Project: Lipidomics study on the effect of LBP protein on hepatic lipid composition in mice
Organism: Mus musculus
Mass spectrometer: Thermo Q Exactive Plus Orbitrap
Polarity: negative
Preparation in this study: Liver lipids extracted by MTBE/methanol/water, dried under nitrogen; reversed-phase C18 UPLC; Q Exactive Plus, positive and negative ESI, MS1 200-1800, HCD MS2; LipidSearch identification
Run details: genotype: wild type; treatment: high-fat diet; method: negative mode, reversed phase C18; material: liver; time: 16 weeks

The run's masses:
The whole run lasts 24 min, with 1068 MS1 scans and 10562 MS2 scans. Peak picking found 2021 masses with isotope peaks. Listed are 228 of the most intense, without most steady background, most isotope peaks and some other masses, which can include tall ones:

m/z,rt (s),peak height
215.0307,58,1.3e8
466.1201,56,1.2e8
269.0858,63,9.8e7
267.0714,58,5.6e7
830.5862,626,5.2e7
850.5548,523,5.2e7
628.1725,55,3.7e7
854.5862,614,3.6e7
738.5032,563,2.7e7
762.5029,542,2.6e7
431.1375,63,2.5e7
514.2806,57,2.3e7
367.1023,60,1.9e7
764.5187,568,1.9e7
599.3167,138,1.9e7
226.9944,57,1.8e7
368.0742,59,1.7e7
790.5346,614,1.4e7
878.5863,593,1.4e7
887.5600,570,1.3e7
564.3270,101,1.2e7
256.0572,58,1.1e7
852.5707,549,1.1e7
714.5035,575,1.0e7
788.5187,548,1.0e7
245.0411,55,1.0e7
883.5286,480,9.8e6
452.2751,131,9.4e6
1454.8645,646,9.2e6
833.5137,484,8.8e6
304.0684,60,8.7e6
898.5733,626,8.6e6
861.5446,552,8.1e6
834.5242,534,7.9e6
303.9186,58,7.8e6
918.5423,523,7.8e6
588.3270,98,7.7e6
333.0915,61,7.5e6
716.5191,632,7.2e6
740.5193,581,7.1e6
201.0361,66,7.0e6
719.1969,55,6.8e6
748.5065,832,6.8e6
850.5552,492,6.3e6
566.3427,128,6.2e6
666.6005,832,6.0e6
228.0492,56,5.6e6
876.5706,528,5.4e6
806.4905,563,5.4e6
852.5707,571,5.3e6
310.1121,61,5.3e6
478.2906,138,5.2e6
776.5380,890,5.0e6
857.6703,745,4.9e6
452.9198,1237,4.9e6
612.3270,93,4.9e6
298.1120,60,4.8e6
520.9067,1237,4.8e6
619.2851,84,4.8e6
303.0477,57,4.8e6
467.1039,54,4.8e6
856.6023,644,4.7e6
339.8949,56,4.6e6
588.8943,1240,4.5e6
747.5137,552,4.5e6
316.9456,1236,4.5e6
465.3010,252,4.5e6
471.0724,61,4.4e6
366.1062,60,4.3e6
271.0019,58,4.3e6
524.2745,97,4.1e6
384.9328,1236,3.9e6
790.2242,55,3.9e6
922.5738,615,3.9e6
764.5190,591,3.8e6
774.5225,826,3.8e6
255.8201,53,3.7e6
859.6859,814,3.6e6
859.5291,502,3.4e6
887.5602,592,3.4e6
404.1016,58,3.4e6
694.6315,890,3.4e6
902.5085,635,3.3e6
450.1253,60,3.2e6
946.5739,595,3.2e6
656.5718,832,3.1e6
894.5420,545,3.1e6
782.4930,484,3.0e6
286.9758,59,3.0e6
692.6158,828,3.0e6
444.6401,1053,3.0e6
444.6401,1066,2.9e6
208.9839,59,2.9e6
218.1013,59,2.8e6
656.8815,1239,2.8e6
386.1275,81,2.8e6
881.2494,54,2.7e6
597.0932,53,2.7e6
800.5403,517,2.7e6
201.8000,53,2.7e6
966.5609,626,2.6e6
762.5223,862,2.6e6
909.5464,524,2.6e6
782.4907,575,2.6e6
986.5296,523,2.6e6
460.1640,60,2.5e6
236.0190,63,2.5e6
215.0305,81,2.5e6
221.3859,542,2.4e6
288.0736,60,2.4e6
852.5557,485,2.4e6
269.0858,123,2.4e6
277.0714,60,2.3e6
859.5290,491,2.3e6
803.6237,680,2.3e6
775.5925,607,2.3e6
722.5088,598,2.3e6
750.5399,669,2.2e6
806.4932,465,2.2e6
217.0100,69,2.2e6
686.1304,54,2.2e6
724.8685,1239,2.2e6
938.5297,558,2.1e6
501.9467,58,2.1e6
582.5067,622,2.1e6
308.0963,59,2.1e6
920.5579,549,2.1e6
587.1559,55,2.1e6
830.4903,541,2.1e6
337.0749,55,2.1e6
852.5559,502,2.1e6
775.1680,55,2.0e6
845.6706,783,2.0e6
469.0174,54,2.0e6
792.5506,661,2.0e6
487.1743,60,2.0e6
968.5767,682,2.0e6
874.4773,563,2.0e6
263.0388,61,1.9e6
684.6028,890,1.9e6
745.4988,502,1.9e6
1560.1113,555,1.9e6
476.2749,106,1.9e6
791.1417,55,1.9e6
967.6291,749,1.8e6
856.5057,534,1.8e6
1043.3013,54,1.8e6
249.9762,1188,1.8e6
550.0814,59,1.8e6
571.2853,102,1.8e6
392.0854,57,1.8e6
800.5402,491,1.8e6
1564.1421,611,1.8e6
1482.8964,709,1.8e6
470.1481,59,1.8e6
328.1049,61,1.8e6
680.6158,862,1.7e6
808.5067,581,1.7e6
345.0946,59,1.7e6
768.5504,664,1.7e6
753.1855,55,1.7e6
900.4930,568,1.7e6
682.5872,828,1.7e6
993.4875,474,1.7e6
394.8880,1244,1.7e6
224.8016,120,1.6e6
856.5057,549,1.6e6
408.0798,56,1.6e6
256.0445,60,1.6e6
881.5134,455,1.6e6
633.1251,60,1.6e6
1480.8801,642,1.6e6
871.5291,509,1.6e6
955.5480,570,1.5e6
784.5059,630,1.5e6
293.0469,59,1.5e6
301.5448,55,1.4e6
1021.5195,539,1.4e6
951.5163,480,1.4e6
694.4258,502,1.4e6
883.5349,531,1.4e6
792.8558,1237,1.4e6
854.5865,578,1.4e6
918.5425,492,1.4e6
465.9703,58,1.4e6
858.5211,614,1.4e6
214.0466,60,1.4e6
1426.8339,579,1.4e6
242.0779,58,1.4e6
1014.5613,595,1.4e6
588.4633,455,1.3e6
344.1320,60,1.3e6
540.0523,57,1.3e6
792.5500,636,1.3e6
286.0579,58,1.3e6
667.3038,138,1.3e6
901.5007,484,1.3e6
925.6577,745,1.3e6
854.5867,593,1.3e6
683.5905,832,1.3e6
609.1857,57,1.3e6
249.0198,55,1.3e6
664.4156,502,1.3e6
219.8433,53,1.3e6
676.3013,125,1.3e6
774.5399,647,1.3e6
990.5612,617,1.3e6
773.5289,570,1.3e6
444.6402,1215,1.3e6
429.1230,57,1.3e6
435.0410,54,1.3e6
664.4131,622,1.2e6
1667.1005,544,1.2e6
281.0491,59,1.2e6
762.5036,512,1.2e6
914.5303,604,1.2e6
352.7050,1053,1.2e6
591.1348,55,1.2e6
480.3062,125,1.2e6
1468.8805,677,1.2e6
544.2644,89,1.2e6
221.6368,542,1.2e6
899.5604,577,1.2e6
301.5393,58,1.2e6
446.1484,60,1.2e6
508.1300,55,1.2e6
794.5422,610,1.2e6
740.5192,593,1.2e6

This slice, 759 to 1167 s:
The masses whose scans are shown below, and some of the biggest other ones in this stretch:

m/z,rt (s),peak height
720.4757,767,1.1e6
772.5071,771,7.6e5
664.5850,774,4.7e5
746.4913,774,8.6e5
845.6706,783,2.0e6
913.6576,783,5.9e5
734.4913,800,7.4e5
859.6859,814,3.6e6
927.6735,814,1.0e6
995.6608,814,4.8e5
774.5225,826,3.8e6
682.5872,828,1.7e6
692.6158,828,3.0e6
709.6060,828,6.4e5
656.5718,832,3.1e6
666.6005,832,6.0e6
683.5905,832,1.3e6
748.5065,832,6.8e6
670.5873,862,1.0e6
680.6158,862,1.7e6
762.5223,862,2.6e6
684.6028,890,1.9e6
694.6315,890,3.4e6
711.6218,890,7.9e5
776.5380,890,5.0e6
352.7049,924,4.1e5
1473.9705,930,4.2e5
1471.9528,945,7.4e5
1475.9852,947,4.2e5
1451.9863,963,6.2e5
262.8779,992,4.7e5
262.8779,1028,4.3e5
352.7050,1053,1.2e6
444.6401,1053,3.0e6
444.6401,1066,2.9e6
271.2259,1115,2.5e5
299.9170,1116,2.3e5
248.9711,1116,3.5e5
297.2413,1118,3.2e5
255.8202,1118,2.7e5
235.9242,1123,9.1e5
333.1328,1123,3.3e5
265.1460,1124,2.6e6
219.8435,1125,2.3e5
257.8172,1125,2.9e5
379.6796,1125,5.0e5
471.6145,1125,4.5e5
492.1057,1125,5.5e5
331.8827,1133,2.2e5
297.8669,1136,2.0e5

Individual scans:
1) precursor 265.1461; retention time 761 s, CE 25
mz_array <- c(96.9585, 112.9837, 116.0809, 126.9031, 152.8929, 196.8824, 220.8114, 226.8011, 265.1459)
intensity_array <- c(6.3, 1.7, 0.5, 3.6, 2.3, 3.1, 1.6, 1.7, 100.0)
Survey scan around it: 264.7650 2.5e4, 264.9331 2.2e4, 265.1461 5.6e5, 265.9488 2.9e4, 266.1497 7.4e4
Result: Reads as inorganic or metal-containing ion. Estimated probability 0.80.

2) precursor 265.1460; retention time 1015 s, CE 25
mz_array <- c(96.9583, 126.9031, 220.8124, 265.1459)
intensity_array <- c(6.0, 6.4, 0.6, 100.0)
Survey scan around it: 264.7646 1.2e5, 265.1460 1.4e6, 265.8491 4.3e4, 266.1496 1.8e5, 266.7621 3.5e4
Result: Reads as inorganic or metal-containing ion. Estimated probability 0.80.

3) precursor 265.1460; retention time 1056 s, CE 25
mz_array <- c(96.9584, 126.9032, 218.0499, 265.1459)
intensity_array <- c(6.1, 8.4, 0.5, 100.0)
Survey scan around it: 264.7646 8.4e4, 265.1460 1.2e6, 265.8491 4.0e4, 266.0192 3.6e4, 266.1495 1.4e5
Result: Tentative composition C12H25O4S-.

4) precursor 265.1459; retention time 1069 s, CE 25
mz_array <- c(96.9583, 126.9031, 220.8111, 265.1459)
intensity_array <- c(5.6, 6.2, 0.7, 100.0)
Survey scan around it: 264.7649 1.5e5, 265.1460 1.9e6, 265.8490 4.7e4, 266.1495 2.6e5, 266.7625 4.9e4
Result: Reads as inorganic or metal-containing ion. Estimated probability 0.80.

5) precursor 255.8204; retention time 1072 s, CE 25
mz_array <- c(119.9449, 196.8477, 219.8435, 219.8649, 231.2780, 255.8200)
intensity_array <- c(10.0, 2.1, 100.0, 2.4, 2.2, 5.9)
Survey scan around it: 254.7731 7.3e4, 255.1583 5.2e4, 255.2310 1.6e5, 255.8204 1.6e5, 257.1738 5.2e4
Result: Reads as inorganic or metal-containing ion. A better scan would help confirm this. Estimated probability 0.78.

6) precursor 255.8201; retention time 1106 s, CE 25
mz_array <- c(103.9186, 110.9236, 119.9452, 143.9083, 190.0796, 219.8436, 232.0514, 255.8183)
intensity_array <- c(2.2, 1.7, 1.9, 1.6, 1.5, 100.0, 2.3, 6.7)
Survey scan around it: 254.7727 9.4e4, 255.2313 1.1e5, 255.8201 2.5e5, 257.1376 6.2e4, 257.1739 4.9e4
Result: Reads as inorganic or metal-containing ion. Estimated probability 0.65.

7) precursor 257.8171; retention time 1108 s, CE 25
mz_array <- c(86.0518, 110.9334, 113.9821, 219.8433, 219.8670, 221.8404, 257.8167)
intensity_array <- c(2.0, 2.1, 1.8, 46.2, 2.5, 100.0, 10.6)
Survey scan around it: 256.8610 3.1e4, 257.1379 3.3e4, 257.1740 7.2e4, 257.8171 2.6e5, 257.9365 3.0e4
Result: Reads as inorganic or metal-containing ion. A better scan would help confirm this. Estimated probability 0.78.

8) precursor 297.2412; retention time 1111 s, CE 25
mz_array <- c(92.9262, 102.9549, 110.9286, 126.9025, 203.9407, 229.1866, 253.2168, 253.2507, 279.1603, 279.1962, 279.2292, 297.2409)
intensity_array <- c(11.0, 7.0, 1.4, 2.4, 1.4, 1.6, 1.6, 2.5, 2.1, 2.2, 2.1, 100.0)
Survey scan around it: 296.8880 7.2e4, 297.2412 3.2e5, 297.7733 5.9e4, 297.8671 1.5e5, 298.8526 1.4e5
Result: Reads as inorganic or metal-containing ion. Estimated probability 0.80.

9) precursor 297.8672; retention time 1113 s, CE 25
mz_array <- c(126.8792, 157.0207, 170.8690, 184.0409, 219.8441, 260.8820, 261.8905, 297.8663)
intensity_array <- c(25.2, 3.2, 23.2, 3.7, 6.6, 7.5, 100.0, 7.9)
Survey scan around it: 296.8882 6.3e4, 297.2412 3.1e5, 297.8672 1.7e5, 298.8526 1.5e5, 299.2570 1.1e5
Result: Reads as inorganic or metal-containing ion. Estimated probability 0.80.

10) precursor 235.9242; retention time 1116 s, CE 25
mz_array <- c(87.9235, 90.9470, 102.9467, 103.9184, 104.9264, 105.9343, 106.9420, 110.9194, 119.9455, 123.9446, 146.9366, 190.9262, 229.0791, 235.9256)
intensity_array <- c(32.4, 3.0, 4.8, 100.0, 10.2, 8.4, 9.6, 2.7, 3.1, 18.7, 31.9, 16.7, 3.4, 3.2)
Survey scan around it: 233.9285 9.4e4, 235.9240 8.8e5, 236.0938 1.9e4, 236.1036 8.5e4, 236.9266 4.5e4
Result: Reads as inorganic or metal-containing ion. Estimated probability 0.80.

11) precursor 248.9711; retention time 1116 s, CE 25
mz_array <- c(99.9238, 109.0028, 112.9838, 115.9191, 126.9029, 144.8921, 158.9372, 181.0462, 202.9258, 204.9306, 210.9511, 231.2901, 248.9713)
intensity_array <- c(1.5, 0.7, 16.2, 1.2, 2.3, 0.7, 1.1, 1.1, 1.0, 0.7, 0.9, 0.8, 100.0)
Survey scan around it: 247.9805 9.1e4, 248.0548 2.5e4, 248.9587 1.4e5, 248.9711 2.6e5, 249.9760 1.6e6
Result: Reads as inorganic or metal-containing ion. Estimated probability 0.80.

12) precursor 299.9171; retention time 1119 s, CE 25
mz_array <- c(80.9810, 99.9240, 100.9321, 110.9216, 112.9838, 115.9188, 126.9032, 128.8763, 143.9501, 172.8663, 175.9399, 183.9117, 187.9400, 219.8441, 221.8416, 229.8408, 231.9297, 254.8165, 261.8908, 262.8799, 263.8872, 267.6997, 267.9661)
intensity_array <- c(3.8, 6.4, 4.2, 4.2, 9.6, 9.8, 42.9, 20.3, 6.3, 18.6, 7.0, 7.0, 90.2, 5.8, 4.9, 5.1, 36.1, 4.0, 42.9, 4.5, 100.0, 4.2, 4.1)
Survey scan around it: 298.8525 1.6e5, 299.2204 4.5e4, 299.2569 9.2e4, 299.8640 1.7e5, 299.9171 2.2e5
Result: Reads as inorganic or metal-containing ion. Estimated probability 0.80. The spectrum may be mixed.

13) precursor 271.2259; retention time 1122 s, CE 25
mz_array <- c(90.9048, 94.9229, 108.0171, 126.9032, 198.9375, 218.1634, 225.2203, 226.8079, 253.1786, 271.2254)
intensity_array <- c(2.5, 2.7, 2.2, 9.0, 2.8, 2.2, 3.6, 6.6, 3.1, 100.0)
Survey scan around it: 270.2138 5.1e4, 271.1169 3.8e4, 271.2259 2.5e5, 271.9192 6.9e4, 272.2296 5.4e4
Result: Composition C16H31O3-; not identified further. A better scan would help confirm this.

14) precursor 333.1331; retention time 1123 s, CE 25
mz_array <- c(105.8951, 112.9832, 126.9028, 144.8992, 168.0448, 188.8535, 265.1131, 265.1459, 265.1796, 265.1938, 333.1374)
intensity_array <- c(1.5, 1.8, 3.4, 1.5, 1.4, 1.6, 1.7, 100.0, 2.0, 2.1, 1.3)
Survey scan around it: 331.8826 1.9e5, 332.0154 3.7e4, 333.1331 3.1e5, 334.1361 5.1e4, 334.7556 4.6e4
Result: Tentative composition C13H26NaO6S-. Another ion of the same compound would help confirm this. Estimated probability 0.73.
Peak formulas, by exact mass: 265.1459 C12H25O4S- (CHNaO2 lost)

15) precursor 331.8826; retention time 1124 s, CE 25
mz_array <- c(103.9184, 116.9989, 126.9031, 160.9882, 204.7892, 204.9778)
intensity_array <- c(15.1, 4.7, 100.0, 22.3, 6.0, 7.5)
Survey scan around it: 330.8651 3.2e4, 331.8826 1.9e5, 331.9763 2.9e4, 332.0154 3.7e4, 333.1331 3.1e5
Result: Reads as inorganic or metal-containing ion. Estimated probability 0.80.

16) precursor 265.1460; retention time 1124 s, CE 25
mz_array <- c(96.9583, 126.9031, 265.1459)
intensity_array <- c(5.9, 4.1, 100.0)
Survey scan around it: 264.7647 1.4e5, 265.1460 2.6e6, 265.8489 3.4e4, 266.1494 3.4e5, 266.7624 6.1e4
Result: Reads as inorganic or metal-containing ion. Estimated probability 0.80.

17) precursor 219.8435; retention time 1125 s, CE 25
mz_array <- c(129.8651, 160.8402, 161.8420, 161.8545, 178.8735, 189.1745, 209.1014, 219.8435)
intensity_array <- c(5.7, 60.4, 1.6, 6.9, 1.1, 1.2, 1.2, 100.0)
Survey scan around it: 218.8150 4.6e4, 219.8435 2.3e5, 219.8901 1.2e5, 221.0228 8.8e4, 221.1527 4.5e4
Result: Reads as inorganic or metal-containing ion. A better scan would help confirm this. Estimated probability 0.78.

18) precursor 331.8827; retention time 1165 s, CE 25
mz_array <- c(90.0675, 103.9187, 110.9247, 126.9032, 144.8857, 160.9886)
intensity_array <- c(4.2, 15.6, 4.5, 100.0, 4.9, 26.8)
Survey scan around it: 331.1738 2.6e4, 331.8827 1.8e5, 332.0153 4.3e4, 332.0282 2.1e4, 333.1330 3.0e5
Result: Reads as inorganic or metal-containing ion. Estimated probability 0.80.

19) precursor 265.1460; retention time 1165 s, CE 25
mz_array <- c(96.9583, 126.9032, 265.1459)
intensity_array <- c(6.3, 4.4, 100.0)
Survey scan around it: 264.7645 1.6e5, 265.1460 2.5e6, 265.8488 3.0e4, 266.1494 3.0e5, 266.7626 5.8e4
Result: Reads as inorganic or metal-containing ion. Estimated probability 0.80.

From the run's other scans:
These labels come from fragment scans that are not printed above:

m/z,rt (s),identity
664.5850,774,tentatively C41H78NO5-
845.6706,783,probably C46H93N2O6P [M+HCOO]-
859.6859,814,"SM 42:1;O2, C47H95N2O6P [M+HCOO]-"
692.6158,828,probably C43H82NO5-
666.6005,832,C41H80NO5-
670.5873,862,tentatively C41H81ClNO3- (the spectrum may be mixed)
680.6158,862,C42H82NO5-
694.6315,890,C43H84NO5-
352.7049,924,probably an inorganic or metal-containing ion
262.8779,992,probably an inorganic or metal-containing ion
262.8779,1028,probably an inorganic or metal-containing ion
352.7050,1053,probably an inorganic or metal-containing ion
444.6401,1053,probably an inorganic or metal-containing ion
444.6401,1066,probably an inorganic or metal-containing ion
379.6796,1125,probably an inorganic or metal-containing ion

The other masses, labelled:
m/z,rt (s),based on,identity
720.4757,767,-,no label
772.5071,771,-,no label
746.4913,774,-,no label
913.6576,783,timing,probably [M+HCOO+HCOONa]- of the molecule that gives 845.6706 (C46H93N2O6P)
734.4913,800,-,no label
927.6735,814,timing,probably [M+HCOO+HCOONa]- of the molecule that gives 859.6859 (SM 42:1;O2)
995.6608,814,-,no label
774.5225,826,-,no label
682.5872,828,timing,probably [M+Cl]- of the molecule that gives 692.6158 (C42H81NO3)
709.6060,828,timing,probably [M+NO3]- of the molecule that gives 692.6158 (C42H81NO3)
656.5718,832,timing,probably [M+Cl]- of the molecule that gives 666.6005 (C40H79NO3)
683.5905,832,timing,probably [M+NO3]- of the molecule that gives 666.6005 (C40H79NO3)
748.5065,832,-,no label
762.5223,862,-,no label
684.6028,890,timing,probably [M+Cl]- of the molecule that gives 694.6315 (C42H83NO3)
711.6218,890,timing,probably [M+NO3]- of the molecule that gives 694.6315 (C42H83NO3)
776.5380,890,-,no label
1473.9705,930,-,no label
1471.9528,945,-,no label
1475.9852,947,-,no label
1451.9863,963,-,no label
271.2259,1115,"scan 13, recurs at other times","probably C16H31O3- (perhaps background, or a peak's tail)"
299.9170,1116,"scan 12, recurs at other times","probably an inorganic or metal-containing ion (perhaps background, or a peak's tail)"
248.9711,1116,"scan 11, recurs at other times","probably an inorganic or metal-containing ion (perhaps background, or a peak's tail)"
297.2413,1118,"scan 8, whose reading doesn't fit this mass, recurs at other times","no label (perhaps background, or a peak's tail)"
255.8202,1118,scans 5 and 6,probably an inorganic or metal-containing ion
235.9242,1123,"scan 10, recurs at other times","probably an inorganic or metal-containing ion (perhaps background, or a peak's tail)"
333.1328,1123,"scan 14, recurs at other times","tentatively C13H26NaO6S- (perhaps background, or a peak's tail)"
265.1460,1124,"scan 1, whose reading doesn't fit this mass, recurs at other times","no label (perhaps background, or a peak's tail)"
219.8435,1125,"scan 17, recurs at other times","probably an inorganic or metal-containing ion (perhaps background, or a peak's tail)"
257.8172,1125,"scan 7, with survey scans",probably an isotope peak of 255.8202
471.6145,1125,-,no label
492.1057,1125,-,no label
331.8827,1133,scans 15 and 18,probably an inorganic or metal-containing ion
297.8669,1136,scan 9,probably an inorganic or metal-containing ion

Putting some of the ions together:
- At 783 s, 2 masses probably come from one molecule, C46H93N2O6P: 845.6706 [M+HCOO]- and 913.6576 [M+HCOO+HCOONa]-.
- At 814 s, 2 masses probably come from one molecule, SM 42:1;O2 (C47H95N2O6P): 859.6859 [M+HCOO]- and 927.6735 [M+HCOO+HCOONa]-.
- At 828 s, 3 masses probably come from one molecule, C42H81NO3: 692.6158 [M+HCOO]-, 682.5872 [M+Cl]- and 709.6060 [M+NO3]-.
- At 832 s, 3 masses probably come from one molecule, C40H79NO3: 666.6005 [M+HCOO]-, 656.5718 [M+Cl]- and 683.5905 [M+NO3]-.
- At 890 s, 3 masses probably come from one molecule, C42H83NO3: 694.6315 [M+HCOO]-, 684.6028 [M+Cl]- and 711.6218 [M+NO3]-.